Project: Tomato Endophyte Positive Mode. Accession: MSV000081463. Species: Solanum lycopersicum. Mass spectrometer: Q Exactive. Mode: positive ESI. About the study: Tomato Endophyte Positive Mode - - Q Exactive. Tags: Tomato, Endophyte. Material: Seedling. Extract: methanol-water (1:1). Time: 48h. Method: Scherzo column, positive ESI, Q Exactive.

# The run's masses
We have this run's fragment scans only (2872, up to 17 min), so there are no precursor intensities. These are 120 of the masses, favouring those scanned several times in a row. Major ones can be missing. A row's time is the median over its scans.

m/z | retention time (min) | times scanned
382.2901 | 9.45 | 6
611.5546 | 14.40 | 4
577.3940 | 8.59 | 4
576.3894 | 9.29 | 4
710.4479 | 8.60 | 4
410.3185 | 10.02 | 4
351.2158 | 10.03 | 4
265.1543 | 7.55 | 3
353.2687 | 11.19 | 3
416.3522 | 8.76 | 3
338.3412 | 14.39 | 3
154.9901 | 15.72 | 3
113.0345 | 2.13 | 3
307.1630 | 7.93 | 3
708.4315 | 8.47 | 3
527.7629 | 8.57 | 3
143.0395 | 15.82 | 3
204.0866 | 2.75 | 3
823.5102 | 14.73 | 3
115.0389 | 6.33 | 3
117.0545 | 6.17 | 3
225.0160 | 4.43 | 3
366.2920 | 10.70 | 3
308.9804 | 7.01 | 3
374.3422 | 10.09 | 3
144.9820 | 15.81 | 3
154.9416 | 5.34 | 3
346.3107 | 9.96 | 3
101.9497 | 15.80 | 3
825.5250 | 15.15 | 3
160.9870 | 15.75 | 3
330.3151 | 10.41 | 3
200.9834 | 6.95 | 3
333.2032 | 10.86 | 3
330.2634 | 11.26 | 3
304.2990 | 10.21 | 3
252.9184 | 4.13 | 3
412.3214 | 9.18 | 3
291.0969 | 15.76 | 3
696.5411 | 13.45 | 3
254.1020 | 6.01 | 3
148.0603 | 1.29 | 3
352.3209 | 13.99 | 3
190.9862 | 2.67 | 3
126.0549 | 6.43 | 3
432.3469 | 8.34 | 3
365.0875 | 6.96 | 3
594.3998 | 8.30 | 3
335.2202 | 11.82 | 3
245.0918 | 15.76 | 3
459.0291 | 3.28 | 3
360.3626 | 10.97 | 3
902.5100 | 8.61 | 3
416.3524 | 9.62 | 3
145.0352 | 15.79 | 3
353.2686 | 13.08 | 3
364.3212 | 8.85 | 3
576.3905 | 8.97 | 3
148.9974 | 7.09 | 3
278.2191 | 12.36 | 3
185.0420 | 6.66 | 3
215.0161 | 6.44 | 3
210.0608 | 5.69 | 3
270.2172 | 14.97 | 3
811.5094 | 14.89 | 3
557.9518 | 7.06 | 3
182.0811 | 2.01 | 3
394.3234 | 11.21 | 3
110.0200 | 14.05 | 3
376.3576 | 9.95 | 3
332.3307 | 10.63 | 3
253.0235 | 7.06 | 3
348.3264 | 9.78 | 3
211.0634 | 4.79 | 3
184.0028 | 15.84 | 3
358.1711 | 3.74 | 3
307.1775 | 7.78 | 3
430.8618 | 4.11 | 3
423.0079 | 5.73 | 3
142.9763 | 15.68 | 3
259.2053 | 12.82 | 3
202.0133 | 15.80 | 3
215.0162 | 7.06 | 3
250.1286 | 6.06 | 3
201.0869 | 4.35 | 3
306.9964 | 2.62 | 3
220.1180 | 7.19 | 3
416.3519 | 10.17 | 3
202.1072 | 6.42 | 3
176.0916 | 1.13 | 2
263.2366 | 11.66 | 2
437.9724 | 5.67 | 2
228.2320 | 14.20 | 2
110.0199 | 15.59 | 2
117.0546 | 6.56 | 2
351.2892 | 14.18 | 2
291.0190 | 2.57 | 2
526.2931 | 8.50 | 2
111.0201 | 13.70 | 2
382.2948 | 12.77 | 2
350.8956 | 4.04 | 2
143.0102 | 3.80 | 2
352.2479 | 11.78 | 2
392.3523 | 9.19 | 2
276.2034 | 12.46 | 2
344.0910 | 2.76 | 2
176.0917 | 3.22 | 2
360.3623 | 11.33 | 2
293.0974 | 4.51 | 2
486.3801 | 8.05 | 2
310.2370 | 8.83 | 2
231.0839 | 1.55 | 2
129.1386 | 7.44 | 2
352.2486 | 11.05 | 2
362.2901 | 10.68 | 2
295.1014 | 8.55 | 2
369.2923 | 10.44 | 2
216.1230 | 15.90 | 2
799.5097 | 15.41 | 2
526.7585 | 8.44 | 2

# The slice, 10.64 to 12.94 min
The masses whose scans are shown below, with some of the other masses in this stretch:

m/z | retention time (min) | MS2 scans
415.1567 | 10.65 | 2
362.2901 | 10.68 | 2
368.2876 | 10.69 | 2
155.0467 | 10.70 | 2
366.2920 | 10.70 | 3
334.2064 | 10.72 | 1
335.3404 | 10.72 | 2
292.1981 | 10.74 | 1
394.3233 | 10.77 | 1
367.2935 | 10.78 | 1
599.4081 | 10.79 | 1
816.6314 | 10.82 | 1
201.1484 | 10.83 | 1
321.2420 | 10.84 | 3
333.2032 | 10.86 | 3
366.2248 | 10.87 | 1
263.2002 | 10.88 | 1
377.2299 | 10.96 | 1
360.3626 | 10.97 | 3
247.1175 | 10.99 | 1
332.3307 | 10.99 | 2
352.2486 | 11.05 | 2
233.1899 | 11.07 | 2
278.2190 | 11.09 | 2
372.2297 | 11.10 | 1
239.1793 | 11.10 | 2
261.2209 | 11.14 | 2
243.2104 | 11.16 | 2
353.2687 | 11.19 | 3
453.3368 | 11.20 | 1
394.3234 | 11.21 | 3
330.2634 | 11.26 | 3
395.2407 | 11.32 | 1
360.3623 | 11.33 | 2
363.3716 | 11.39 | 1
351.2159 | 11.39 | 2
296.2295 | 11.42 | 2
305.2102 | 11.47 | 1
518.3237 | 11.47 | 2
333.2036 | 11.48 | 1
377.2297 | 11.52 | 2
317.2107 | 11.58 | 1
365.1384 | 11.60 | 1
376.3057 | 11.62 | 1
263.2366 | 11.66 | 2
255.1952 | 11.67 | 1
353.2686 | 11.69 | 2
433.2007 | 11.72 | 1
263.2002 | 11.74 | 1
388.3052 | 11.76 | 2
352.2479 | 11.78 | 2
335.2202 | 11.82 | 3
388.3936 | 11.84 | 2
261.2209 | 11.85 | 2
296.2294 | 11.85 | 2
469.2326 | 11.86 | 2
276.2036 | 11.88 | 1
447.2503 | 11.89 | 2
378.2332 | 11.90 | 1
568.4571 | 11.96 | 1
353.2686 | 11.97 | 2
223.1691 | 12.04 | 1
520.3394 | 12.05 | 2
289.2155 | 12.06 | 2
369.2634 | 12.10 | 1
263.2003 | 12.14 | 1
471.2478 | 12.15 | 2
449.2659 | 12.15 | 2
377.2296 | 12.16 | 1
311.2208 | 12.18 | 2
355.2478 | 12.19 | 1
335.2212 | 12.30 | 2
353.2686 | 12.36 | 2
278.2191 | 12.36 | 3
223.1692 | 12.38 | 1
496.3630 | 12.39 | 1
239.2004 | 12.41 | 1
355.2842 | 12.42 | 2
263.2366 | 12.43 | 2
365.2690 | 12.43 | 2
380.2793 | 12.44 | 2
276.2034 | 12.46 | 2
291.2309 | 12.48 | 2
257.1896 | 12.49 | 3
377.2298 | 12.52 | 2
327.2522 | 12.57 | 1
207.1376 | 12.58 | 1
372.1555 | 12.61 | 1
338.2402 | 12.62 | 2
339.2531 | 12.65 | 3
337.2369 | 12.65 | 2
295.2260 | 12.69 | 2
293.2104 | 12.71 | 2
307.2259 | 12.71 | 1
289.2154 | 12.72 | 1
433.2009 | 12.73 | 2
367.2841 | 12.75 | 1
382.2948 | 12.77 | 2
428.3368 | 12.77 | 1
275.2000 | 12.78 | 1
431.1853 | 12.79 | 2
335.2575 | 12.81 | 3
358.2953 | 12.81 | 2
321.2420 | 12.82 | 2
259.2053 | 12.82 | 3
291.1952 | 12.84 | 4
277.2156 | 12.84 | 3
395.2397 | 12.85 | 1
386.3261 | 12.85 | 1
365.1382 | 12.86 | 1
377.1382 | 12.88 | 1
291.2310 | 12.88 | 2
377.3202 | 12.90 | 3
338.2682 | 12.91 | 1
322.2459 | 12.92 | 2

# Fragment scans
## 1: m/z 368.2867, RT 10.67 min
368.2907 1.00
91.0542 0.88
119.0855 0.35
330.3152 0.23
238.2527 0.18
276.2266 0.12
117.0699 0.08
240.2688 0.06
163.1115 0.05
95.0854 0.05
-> Fragments with one fitting formula: 119.0855 C9H11+, 117.0699 C9H9+, 95.0854 C7H11+, 91.0542 C7H7+. Possible markers: 91.0542 (benzyl or tropylium).

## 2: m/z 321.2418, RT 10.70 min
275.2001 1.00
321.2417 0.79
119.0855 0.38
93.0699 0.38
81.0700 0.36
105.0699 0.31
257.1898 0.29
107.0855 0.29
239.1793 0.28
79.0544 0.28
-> A weak lead: FA 18:4;O ethyl ester, C20H32O3, [M+H]+. Estimated probability 0.68.
Peaks: m/z 79.0544 C6H7+; m/z 81.0700 C6H9+; m/z 93.0699 C7H9+; m/z 105.0699 C8H9+; m/z 107.0855 C8H11+; m/z 119.0855 C9H11+; m/z 239.1793 C18H23+; m/z 257.1898 C18H25O+; m/z 275.2001 C18H27O2+; m/z 321.2417 C20H33O3+ precursor

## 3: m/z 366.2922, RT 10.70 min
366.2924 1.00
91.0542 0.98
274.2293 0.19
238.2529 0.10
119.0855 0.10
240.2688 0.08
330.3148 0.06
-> C23H41ClN+; most likely C23H41ClN as [M]+. No structure assigned. Estimated probability 0.86. Class: Benzene and substituted derivatives.
Chance of each structure for C23H41ClN [M]+: CCCCCCCCCCCCCC(Cl)[N+](C)(C)Cc1ccccc1 (in silico): 0.11; CCCCCCCCCCCCC(Cl)C[N+](C)(C)Cc1ccccc1 (in silico): 0.04; other: 0.85
Peaks: m/z 91.0542 C7H7+; m/z 119.0855 C9H11+; m/z 238.2529 C16H32N+; m/z 240.2688 C16H34N+; m/z 274.2293 C16H33ClN+; m/z 330.3148 C23H40N+; m/z 366.2924 C23H41ClN+ precursor

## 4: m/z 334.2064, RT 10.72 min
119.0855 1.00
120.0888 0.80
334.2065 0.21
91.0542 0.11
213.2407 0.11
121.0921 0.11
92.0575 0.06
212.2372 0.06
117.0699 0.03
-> C18H30NaO4+; most likely C18H30O4 as [M+Na]+. No structure assigned. What was isolated is the M+1 isotope of that ion. Estimated probability 0.71.

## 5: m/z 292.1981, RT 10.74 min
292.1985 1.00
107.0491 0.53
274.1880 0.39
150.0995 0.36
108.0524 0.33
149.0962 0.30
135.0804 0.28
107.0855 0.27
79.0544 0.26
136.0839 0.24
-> The ion is C18H27O3+. What was isolated is the M+1 isotope of that ion. Estimated probability 0.95.

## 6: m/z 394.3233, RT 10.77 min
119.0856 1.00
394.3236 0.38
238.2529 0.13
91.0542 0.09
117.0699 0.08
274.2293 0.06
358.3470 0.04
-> Fragments with one fitting formula: 119.0856 C9H11+, 117.0699 C9H9+, 91.0542 C7H7+.

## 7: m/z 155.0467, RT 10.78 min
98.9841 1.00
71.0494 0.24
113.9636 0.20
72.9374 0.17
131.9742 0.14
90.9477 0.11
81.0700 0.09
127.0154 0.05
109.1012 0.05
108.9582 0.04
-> [M+H]+ of C4H11O4P, probably Diethyl hydrogen phosphate, CCOP(=O)(O)OCC. Estimated probability 0.88. Class: Organic phosphoric acids and derivatives.
Chance of each structure for C4H11O4P [M+H]+: Diethyl hydrogen phosphate, CCOP(=O)(O)OCC: 0.88; other: 0.12
Peaks: m/z 71.0494 C4H7O+; m/z 98.9841 H4O4P+; m/z 127.0154 C2H8O4P+

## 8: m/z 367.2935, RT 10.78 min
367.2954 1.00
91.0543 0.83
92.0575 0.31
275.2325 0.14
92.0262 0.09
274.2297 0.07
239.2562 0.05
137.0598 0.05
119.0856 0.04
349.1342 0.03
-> Best ion formula, uncertain: C23H41ClN+. What was isolated is the M+1 isotope of that ion. Estimated probability 0.67.

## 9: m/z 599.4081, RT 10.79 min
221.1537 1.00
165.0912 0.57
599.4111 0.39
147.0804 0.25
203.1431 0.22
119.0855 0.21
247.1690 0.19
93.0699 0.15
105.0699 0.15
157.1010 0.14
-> Best ion formula, uncertain: C40H55O4+. Estimated probability 0.81.
Peaks: m/z 93.0699 C7H9+; m/z 105.0699 C8H9+; m/z 119.0855 C9H11+; m/z 147.0804 C10H11O+; m/z 157.1010 C12H13+; m/z 165.0912 C10H13O2+; m/z 203.1431 C14H19O+; m/z 221.1537 C14H21O2+; m/z 247.1690 C16H23O2+; m/z 599.4111 C40H55O4+ precursor

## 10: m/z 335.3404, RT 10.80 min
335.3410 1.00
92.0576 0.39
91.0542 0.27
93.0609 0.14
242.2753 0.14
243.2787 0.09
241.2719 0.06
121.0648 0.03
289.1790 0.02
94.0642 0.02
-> Fragments with one fitting formula: 121.0648 C8H9O+, 91.0542 C7H7+. Possible markers: 91.0542 (benzyl or tropylium).

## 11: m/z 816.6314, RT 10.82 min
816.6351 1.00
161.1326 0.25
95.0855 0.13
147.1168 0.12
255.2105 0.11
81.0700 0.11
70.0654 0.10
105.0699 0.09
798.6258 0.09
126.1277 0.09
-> Best ion formula, uncertain: C49H86NO8+. Estimated probability 0.69.
Peaks: m/z 70.0654 C4H8N+; m/z 81.0700 C6H9+; m/z 95.0855 C7H11+; m/z 105.0699 C8H9+; m/z 126.1277 C8H16N+; m/z 147.1168 C11H15+; m/z 161.1326 C12H17+; m/z 255.2105 C19H27+; m/z 798.6258 C49H84NO7+; m/z 816.6351 C49H86NO8+ precursor

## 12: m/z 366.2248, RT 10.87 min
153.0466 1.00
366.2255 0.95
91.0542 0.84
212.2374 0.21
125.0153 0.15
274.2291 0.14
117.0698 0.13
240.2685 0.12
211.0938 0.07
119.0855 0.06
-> Fragments with one fitting formula: 119.0855 C9H11+, 117.0698 C9H9+, 91.0542 C7H7+. Possible markers: 91.0542 (benzyl or tropylium).

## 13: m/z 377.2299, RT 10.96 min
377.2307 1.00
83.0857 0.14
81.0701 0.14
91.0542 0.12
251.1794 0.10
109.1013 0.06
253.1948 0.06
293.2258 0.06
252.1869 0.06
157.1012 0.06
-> C20H34NaO5+; most likely C20H34O5 as [M+Na]+. No structure assigned. This scan alone may not settle the call. Estimated probability 0.85.
Peaks: m/z 81.0701 C6H9+; m/z 83.0857 C6H11+; m/z 91.0542 C7H7+; m/z 109.1013 C8H13+; m/z 157.1012 C12H13+; m/z 251.1794 C19H23+; m/z 252.1869 C19H24+•; m/z 253.1948 C19H25+; m/z 377.2307 C20H34NaO5+ precursor

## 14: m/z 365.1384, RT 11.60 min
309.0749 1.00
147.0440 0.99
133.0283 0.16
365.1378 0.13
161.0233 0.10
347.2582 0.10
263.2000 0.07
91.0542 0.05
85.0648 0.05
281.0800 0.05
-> [M+H]+ of C22H20O5; a weak lead is CC(C)=CCc1cc(C=C2OC(=O)C(c3ccc(O)cc3)=C2O)ccc1O or something close to it. Estimated probability 0.50.
Chance of each structure for C22H20O5 [M+H]+: CC(C)=CCc1cc(C=C2OC(=O)C(c3ccc(O)cc3)=C2O)ccc1O: 0.14; CC(C)=CCc1ccc(C2=C(O)C(=Cc3ccc(O)cc3)OC2=O)cc1O: 0.06; other: 0.80
Peaks: m/z 85.0648 C5H9O+; m/z 91.0542 C7H7+; m/z 133.0283 C8H5O2+; m/z 147.0440 C9H7O2+; m/z 161.0233 C9H5O3+; m/z 281.0800 C17H13O4+; m/z 309.0749 C18H13O5+; m/z 365.1378 C22H21O5+ precursor

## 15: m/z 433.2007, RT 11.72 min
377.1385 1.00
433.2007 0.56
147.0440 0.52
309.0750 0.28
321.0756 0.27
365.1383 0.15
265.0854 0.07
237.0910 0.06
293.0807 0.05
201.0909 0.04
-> [M+H]+ of C27H28O5; a weak lead is aspulvinone H, CC(C)=CCc1cc(C=C2OC(=O)C(c3ccc(O)c(CC=C(C)C)c3)=C2O)ccc1O or something close to it. Estimated probability 0.51.
Chance of each structure for C27H28O5 [M+H]+: aspulvinone H, CC(C)=CCc1cc(C=C2OC(=O)C(c3ccc(O)c(CC=C(C)C)c3)=C2O)ccc1O: 0.24; other: 0.76
Peaks: m/z 147.0440 C9H7O2+; m/z 201.0909 C13H13O2+; m/z 237.0910 C16H13O2+; m/z 265.0854 C17H13O3+; m/z 293.0807 C18H13O4+; m/z 309.0750 C18H13O5+; m/z 321.0756 C19H13O5+; m/z 365.1383 C22H21O5+; m/z 377.1385 C23H21O5+; m/z 433.2007 C27H29O5+ precursor

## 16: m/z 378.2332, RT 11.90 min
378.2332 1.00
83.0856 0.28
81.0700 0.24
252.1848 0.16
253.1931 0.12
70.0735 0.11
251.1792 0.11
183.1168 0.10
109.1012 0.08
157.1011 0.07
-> Fragments with one fitting formula: 157.1011 C12H13+, 109.1012 C8H13+, 83.0856 C6H11+, 81.0700 C6H9+.

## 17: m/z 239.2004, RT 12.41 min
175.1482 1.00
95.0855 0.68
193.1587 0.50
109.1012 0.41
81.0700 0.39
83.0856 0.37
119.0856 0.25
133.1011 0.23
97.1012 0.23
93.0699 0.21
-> A weak lead: FA 13:2 ethyl ester, C15H26O2, [M+H]+. Estimated probability 0.56.
Peaks: m/z 81.0700 C6H9+; m/z 83.0856 C6H11+; m/z 93.0699 C7H9+; m/z 95.0855 C7H11+; m/z 97.1012 C7H13+; m/z 109.1012 C8H13+; m/z 119.0856 C9H11+; m/z 175.1482 C13H19+; m/z 193.1587 C13H21O+

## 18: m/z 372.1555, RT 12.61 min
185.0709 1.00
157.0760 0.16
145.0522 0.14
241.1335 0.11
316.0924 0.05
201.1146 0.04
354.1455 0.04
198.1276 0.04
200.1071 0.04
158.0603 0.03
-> C19H22N3O5+; most likely C19H21N3O5 as [M+H]+. No structure assigned. Estimated probability 0.84.
Peaks: m/z 145.0522 C9H7NO+•; m/z 157.0760 C10H9N2+; m/z 185.0709 C11H9N2O+; m/z 241.1335 C15H17N2O+; m/z 316.0924 C15H14N3O5+

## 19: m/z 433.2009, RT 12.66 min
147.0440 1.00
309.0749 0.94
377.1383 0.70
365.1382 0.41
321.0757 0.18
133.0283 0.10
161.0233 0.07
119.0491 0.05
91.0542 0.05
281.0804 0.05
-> [M+H]+ of C27H28O5; a weak lead is aspulvinone H, CC(C)=CCc1cc(C=C2OC(=O)C(c3ccc(O)c(CC=C(C)C)c3)=C2O)ccc1O or something close to it. Estimated probability 0.51.
Chance of each structure for C27H28O5 [M+H]+: aspulvinone H, CC(C)=CCc1cc(C=C2OC(=O)C(c3ccc(O)c(CC=C(C)C)c3)=C2O)ccc1O: 0.24; other: 0.76
Peaks: m/z 91.0542 C7H7+; m/z 119.0491 C8H7O+; m/z 133.0283 C8H5O2+; m/z 147.0440 C9H7O2+; m/z 161.0233 C9H5O3+; m/z 281.0804 C17H13O4+; m/z 309.0749 C18H13O5+; m/z 321.0757 C19H13O5+; m/z 365.1382 C22H21O5+; m/z 377.1383 C23H21O5+

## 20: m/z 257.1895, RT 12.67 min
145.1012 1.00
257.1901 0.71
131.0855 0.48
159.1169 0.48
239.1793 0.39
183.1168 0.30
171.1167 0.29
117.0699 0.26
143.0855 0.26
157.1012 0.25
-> The ion is C18H25O+. Estimated probability 1.00.
Peaks: m/z 117.0699 C9H9+; m/z 131.0855 C10H11+; m/z 143.0855 C11H11+; m/z 145.1012 C11H13+; m/z 157.1012 C12H13+; m/z 159.1169 C12H15+; m/z 171.1167 C13H15+; m/z 183.1168 C14H15+; m/z 239.1793 C18H23+; m/z 257.1901 C18H25O+ precursor

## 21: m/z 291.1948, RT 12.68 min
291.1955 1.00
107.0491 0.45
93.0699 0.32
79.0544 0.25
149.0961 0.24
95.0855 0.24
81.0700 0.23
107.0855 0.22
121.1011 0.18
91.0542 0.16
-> The ion is C18H27O3+. Estimated probability 1.00.
Peaks: m/z 79.0544 C6H7+; m/z 81.0700 C6H9+; m/z 91.0542 C7H7+; m/z 93.0699 C7H9+; m/z 95.0855 C7H11+; m/z 107.0491 C7H7O+; m/z 107.0855 C8H11+; m/z 121.1011 C9H13+; m/z 149.0961 C10H13O+; m/z 291.1955 C18H27O3+ precursor

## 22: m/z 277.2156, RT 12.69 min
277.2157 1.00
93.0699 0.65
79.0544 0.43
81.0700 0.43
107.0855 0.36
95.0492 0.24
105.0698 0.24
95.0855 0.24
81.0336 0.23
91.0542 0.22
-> The ion is C18H29O2+. Possibly formed in the source. Estimated probability 1.00.
Peaks: m/z 79.0544 C6H7+; m/z 81.0336 C5H5O+; m/z 81.0700 C6H9+; m/z 91.0542 C7H7+; m/z 93.0699 C7H9+; m/z 95.0492 C6H7O+; m/z 95.0855 C7H11+; m/z 105.0698 C8H9+; m/z 107.0855 C8H11+; m/z 277.2157 C18H29O2+ precursor

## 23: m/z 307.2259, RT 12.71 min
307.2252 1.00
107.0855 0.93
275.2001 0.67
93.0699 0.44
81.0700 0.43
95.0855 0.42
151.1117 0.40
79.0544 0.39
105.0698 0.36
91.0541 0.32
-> The ion is C19H31O3+. Estimated probability 1.00.
Peaks: m/z 79.0544 C6H7+; m/z 81.0700 C6H9+; m/z 91.0541 C7H7+; m/z 93.0699 C7H9+; m/z 95.0855 C7H11+; m/z 105.0698 C8H9+; m/z 107.0855 C8H11+; m/z 151.1117 C10H15O+; m/z 275.2001 C18H27O2+; m/z 307.2252 C19H31O3+ precursor

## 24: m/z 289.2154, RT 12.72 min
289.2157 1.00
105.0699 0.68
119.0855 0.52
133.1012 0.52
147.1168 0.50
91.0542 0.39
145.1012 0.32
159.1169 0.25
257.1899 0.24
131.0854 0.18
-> The ion is C19H29O2+. Estimated probability 1.00.
Peaks: m/z 91.0542 C7H7+; m/z 105.0699 C8H9+; m/z 119.0855 C9H11+; m/z 131.0854 C10H11+; m/z 133.1012 C10H13+; m/z 145.1012 C11H13+; m/z 147.1168 C11H15+; m/z 159.1169 C12H15+; m/z 257.1899 C18H25O+; m/z 289.2157 C19H29O2+ precursor

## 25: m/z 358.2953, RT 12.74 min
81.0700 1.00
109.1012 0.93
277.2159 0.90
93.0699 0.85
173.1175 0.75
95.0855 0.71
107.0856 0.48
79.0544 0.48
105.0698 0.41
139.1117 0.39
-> Best ion formula, uncertain: C20H40NO4+. Estimated probability 0.72.
Peaks: m/z 79.0544 C6H7+; m/z 81.0700 C6H9+; m/z 93.0699 C7H9+; m/z 95.0855 C7H11+; m/z 105.0698 C8H9+; m/z 107.0856 C8H11+; m/z 109.1012 C8H13+; m/z 139.1117 C9H15O+; m/z 173.1175 C9H17O3+; m/z 277.2159 C18H29O2+

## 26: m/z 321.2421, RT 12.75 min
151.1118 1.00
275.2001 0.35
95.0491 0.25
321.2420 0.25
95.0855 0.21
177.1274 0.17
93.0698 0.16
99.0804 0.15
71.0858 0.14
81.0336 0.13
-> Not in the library, but it fragments like FA 18:3;O offset by +26.0157 = +C2H2. Formula C20H32O3, [M+H]+. The formula is firmer than the structure.
Peaks: m/z 71.0858 C5H11+; m/z 81.0336 C5H5O+; m/z 93.0698 C7H9+; m/z 95.0491 C6H7O+; m/z 95.0855 C7H11+; m/z 99.0804 C6H11O+; m/z 151.1118 C10H15O+; m/z 177.1274 C12H17O+; m/z 321.2420 C20H33O3+ precursor

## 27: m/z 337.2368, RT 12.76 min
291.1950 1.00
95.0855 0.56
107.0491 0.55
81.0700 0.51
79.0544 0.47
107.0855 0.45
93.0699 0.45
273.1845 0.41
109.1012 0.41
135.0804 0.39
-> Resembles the [M+H-H2O]+ spectrum of FA 18:3;O2 (m/z 293.2111); the precursor differs by +C2H4O. That gives C20H33O4+. Treat the relationship as a lead only.
Peaks: m/z 79.0544 C6H7+; m/z 81.0700 C6H9+; m/z 93.0699 C7H9+; m/z 95.0855 C7H11+; m/z 107.0491 C7H7O+; m/z 107.0855 C8H11+; m/z 109.1012 C8H13+; m/z 135.0804 C9H11O+

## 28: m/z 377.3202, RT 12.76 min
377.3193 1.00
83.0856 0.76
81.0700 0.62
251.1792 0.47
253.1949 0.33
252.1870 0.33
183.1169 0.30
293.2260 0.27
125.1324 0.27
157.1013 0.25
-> The ion is C28H41+. Estimated probability 0.94. Class: Steroids and steroid derivatives.
Chance of each structure: CC(C)C(C)C=CC(C)C1CCC2C3=CC=C4C=CCCC4(C)C3=CCC21C as [M+H]+: 0.10; 1alpha-hydroxyvitamin D2, C=C1C(=CC=C2CCCC3(C)C2CCC3C(C)C=CC(C)C(C)C)CC(O)CC1O as [M+H-2H2O]+: 0.03; other: 0.87
Peaks: m/z 81.0700 C6H9+; m/z 83.0856 C6H11+; m/z 125.1324 C9H17+; m/z 157.1013 C12H13+; m/z 183.1169 C14H15+; m/z 251.1792 C19H23+; m/z 252.1870 C19H24+•; m/z 253.1949 C19H25+; m/z 293.2260 C22H29+; m/z 377.3193 C28H41+ precursor

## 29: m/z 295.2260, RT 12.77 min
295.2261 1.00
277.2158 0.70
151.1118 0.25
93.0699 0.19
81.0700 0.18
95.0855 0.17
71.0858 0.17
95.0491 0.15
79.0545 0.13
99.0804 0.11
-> C18H31O3+; most likely C18H30O3 as [M+H]+. No structure assigned. Estimated probability 0.89.
Peaks: m/z 71.0858 C5H11+; m/z 79.0545 C6H7+; m/z 81.0700 C6H9+; m/z 93.0699 C7H9+; m/z 95.0491 C6H7O+; m/z 95.0855 C7H11+; m/z 99.0804 C6H11O+; m/z 151.1118 C10H15O+; m/z 277.2158 C18H29O2+; m/z 295.2261 C18H31O3+ precursor

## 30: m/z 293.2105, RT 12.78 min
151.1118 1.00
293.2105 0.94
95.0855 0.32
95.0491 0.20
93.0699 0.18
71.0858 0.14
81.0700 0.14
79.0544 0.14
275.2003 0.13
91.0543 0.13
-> The ion is C18H29O3+. Estimated probability 1.00.
Peaks: m/z 71.0858 C5H11+; m/z 79.0544 C6H7+; m/z 81.0700 C6H9+; m/z 91.0543 C7H7+; m/z 93.0699 C7H9+; m/z 95.0491 C6H7O+; m/z 95.0855 C7H11+; m/z 151.1118 C10H15O+; m/z 275.2003 C18H27O2+; m/z 293.2105 C18H29O3+ precursor

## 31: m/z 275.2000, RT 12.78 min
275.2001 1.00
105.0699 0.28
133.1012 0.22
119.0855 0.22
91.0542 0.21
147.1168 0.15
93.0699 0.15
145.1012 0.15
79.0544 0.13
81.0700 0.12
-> The ion is C18H27O2+. Estimated probability 1.00. Class: Fatty Acyls.
Peaks: m/z 79.0544 C6H7+; m/z 81.0700 C6H9+; m/z 91.0542 C7H7+; m/z 93.0699 C7H9+; m/z 105.0699 C8H9+; m/z 119.0855 C9H11+; m/z 133.1012 C10H13+; m/z 145.1012 C11H13+; m/z 147.1168 C11H15+; m/z 275.2001 C18H27O2+ precursor

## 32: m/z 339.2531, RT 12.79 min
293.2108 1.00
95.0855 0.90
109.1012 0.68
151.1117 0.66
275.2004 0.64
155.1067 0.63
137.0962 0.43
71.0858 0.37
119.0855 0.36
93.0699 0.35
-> C20H35O4+; most likely C20H34O4 as [M+H]+. No structure assigned. Estimated probability 0.80. Class: Fatty Acyls.
Peaks: m/z 71.0858 C5H11+; m/z 93.0699 C7H9+; m/z 95.0855 C7H11+; m/z 109.1012 C8H13+; m/z 119.0855 C9H11+; m/z 137.0962 C9H13O+; m/z 151.1117 C10H15O+; m/z 155.1067 C9H15O2+; m/z 275.2004 C18H27O2+; m/z 293.2108 C18H29O3+

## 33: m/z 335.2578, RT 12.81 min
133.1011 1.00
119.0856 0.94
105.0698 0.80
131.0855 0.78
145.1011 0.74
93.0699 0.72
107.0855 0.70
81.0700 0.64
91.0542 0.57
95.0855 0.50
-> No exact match. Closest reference: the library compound, CC1=CC(=O)C(=O)C(C)CC(CO)C(C)CC2C=C(C)C2CC1 ([M+H]+ 319.2268), shifted by +16.0313 (+CH4). So [M+H]+ of C21H34O3. Treat the relationship as a lead only.
Peaks: m/z 81.0700 C6H9+; m/z 91.0542 C7H7+; m/z 93.0699 C7H9+; m/z 95.0855 C7H11+; m/z 105.0698 C8H9+; m/z 107.0855 C8H11+; m/z 119.0856 C9H11+; m/z 131.0855 C10H11+; m/z 133.1011 C10H13+; m/z 145.1011 C11H13+

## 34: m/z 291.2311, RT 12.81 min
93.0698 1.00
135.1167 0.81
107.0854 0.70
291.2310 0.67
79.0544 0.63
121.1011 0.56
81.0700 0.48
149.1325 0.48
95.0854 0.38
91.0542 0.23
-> The ion is C19H31O2+. Estimated probability 1.00.
Peaks: m/z 79.0544 C6H7+; m/z 81.0700 C6H9+; m/z 91.0542 C7H7+; m/z 93.0698 C7H9+; m/z 95.0854 C7H11+; m/z 107.0854 C8H11+; m/z 121.1011 C9H13+; m/z 135.1167 C10H15+; m/z 149.1325 C11H17+; m/z 291.2310 C19H31O2+ precursor

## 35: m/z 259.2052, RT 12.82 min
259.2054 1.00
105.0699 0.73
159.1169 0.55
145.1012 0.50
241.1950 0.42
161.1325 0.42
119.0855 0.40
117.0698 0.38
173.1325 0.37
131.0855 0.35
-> The ion is C18H27O+. Estimated probability 1.00.
Peaks: m/z 105.0699 C8H9+; m/z 117.0698 C9H9+; m/z 119.0855 C9H11+; m/z 131.0855 C10H11+; m/z 145.1012 C11H13+; m/z 159.1169 C12H15+; m/z 161.1325 C12H17+; m/z 173.1325 C13H17+; m/z 241.1950 C18H25+; m/z 259.2054 C18H27O+ precursor

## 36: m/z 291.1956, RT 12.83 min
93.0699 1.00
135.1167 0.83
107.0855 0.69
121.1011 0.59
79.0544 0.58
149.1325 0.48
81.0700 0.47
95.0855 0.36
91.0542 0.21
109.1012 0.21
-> The ion is C18H27O3+. Estimated probability 0.99.
Peaks: m/z 79.0544 C6H7+; m/z 81.0700 C6H9+; m/z 91.0542 C7H7+; m/z 93.0699 C7H9+; m/z 95.0855 C7H11+; m/z 107.0855 C8H11+; m/z 109.1012 C8H13+; m/z 121.1011 C9H13+; m/z 135.1167 C10H15+; m/z 149.1325 C11H17+

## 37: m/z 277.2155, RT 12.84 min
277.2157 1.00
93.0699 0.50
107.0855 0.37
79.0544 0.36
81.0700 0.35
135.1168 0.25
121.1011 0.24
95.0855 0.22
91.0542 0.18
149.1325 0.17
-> The ion is C18H29O2+. Estimated probability 1.00.
Peaks: m/z 79.0544 C6H7+; m/z 81.0700 C6H9+; m/z 91.0542 C7H7+; m/z 93.0699 C7H9+; m/z 95.0855 C7H11+; m/z 107.0855 C8H11+; m/z 121.1011 C9H13+; m/z 135.1168 C10H15+; m/z 149.1325 C11H17+; m/z 277.2157 C18H29O2+ precursor

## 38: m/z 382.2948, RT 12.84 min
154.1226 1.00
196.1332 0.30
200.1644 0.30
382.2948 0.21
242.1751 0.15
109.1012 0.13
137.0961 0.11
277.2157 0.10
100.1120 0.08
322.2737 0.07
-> The ion is C22H40NO4+. Estimated probability 0.99.
Peaks: m/z 100.1120 C6H14N+; m/z 109.1012 C8H13+; m/z 137.0961 C9H13O+; m/z 154.1226 C9H16NO+; m/z 196.1332 C11H18NO2+; m/z 200.1644 C11H22NO2+; m/z 242.1751 C13H24NO3+; m/z 277.2157 C18H29O2+; m/z 322.2737 C20H36NO2+; m/z 382.2948 C22H40NO4+ precursor

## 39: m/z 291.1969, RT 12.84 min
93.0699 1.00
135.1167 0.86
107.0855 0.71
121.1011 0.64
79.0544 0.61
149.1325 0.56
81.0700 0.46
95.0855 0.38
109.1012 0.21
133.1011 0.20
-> The ion is C18H27O3+. Estimated probability 0.99.
Peaks: m/z 79.0544 C6H7+; m/z 81.0700 C6H9+; m/z 93.0699 C7H9+; m/z 95.0855 C7H11+; m/z 107.0855 C8H11+; m/z 109.1012 C8H13+; m/z 121.1011 C9H13+; m/z 133.1011 C10H13+; m/z 135.1167 C10H15+; m/z 149.1325 C11H17+

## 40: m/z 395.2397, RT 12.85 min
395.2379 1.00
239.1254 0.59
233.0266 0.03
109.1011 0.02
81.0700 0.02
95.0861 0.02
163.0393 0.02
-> Candidate ion formulas, none certain: C20H36NaO6+ 0.14.

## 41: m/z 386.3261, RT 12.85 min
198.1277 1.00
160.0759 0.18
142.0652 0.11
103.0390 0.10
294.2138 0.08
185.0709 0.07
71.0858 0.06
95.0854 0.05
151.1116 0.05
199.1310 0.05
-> Best ion formula, uncertain: C22H44NO4+.

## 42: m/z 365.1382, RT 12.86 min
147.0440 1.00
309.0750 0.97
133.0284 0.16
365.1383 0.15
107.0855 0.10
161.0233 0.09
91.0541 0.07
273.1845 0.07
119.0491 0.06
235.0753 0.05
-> [M+H]+ of C22H20O5; a weak lead is CC(C)=CCc1cc(C=C2OC(=O)C(c3ccc(O)cc3)=C2O)ccc1O or something close to it. Estimated probability 0.50.
Chance of each structure for C22H20O5 [M+H]+: CC(C)=CCc1cc(C=C2OC(=O)C(c3ccc(O)cc3)=C2O)ccc1O: 0.17; CC(C)=CCc1ccc(C2=C(O)C(=Cc3ccc(O)cc3)OC2=O)cc1O: 0.06; other: 0.77
Peaks: m/z 91.0541 C7H7+; m/z 107.0855 C8H11+; m/z 119.0491 C8H7O+; m/z 133.0284 C8H5O2+; m/z 147.0440 C9H7O2+; m/z 161.0233 C9H5O3+; m/z 235.0753 C16H11O2+; m/z 309.0750 C18H13O5+; m/z 365.1383 C22H21O5+ precursor

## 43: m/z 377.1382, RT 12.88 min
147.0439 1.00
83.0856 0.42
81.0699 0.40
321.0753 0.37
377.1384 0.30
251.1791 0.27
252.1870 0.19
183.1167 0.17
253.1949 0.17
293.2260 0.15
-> Neutral losses: C4H8 to 321.0753. Candidate ion formulas, none certain: C23H21O5+ 0.89. Assuming C23H21O5+: peaks explained: 321.0753 C19H13O5+, 183.1167 C14H15+, 147.0439 C9H7O2+, 83.0856 C6H11+, 81.0699 C6H9+.

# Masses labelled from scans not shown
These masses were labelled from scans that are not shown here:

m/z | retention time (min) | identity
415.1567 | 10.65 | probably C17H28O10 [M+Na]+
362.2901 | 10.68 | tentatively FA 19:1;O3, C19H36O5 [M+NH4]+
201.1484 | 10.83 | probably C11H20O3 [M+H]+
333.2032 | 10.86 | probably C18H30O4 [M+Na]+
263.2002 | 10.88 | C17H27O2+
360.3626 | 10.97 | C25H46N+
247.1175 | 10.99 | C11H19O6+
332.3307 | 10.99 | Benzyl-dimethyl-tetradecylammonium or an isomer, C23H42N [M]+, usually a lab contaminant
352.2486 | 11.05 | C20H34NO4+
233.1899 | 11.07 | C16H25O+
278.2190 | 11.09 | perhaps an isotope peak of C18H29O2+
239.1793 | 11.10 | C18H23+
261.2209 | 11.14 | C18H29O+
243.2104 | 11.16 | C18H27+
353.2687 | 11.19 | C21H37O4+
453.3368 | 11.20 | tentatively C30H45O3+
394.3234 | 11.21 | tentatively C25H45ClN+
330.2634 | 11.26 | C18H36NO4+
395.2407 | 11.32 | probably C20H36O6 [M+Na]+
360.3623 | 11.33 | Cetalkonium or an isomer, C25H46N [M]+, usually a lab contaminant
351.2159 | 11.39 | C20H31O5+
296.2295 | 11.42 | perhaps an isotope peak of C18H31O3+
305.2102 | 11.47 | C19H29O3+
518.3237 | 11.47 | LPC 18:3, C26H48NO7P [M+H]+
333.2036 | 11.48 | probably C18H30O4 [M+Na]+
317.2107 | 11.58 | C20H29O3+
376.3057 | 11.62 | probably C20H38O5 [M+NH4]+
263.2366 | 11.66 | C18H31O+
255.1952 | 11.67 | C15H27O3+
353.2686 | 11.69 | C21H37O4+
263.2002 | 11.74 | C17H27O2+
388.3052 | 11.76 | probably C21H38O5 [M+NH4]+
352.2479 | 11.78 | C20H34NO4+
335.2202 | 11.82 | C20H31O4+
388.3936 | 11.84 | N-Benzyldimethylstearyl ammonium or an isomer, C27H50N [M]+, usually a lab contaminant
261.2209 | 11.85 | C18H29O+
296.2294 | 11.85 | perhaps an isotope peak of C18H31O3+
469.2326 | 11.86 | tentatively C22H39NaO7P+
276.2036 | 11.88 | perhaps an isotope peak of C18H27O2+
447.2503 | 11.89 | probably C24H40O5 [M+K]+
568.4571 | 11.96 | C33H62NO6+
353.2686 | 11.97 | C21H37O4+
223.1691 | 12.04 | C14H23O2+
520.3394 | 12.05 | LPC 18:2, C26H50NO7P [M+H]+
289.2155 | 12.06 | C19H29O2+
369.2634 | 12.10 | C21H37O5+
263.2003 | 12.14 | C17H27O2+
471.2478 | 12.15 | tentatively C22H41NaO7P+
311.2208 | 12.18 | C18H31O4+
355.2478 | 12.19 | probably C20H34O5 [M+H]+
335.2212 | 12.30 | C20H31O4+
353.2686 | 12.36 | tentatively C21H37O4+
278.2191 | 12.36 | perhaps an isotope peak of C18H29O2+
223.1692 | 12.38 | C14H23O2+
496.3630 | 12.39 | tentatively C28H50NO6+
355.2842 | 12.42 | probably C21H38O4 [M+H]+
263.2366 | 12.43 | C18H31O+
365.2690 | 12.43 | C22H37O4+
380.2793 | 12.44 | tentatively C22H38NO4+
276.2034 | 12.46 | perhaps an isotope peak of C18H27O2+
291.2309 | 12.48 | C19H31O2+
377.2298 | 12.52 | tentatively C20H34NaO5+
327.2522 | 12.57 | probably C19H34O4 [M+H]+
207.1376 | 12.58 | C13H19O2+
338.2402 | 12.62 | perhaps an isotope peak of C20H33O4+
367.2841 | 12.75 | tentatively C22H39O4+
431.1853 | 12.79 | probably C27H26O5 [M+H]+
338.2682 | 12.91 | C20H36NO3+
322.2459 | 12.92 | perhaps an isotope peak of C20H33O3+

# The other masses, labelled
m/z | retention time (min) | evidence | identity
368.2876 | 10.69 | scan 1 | unknown
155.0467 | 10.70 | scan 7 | likely Diethyl hydrogen phosphate, C4H11O4P [M+H]+, usually a lab contaminant
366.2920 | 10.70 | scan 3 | probably C23H41ClN [M]+
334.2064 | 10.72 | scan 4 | perhaps an isotope peak of C18H30NaO4+
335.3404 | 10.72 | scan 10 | unknown
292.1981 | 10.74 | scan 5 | perhaps an isotope peak of C18H27O3+
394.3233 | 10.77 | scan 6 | unknown
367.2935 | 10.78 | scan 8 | perhaps an isotope peak of C23H41ClN+
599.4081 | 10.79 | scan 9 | tentatively C40H55O4+
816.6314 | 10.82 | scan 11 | tentatively C49H86NO8+
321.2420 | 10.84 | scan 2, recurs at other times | tentatively FA 18:4;O ethyl ester, C20H32O3 [M+H]+ (perhaps background, or a peak's tail)
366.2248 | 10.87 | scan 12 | unknown
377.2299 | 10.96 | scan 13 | probably C20H34O5 [M+Na]+
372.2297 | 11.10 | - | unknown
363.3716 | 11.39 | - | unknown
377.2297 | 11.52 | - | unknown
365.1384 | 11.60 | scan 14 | tentatively CC(C)=CCc1cc(C=C2OC(=O)C(c3ccc(O)cc3)=C2O)ccc1O or an isomer, C22H20O5 [M+H]+
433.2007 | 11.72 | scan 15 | tentatively aspulvinone H or an isomer, C27H28O5 [M+H]+
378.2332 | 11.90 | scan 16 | unknown
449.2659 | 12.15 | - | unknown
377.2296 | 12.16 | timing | probably [M+Na]+ of the molecule that gives 355.2478 (C20H34O5)
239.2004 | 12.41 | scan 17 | tentatively FA 13:2 ethyl ester, C15H26O2 [M+H]+
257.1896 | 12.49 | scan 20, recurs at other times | C18H25O+ (perhaps background, or a peak's tail)
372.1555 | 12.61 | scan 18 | probably C19H21N3O5 [M+H]+
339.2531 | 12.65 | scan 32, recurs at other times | probably C20H34O4 [M+H]+ (perhaps background, or a peak's tail)
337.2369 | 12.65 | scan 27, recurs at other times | C20H33O4+ (perhaps background, or a peak's tail)
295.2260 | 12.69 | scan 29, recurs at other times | probably C18H30O3 [M+H]+ (perhaps background, or a peak's tail)
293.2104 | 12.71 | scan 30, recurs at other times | C18H29O3+ (perhaps background, or a peak's tail)
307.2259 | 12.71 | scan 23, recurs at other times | C19H31O3+ (perhaps background, or a peak's tail)
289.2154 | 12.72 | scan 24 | C19H29O2+
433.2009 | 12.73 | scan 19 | tentatively aspulvinone H or an isomer, C27H28O5 [M+H]+
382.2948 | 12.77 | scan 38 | C22H40NO4+
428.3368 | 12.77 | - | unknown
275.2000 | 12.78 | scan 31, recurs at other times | C18H27O2+ (perhaps background, or a peak's tail)
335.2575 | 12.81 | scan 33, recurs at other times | probably C21H34O3 [M+H]+ (perhaps background, or a peak's tail)
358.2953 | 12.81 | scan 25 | tentatively C20H40NO4+
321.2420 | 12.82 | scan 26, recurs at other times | probably C20H32O3 [M+H]+ (perhaps background, or a peak's tail)
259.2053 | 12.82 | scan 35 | C18H27O+
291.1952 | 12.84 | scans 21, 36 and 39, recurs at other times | C18H27O3+ (perhaps background, or a peak's tail)
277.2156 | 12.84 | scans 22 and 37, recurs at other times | C18H29O2+ (perhaps background, or a peak's tail)
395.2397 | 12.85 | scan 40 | unknown
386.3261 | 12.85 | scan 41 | tentatively C22H44NO4+
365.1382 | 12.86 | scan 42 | tentatively CC(C)=CCc1cc(C=C2OC(=O)C(c3ccc(O)cc3)=C2O)ccc1O or an isomer, C22H20O5 [M+H]+
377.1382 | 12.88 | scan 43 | unknown
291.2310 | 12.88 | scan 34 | C19H31O2+
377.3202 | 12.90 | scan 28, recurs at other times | C28H41+ (perhaps background, or a peak's tail)

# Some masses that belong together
- At 12.19 min, 2 masses probably come from one molecule, C20H34O5: 355.2478 [M+H]+ and 377.2296 [M+Na]+.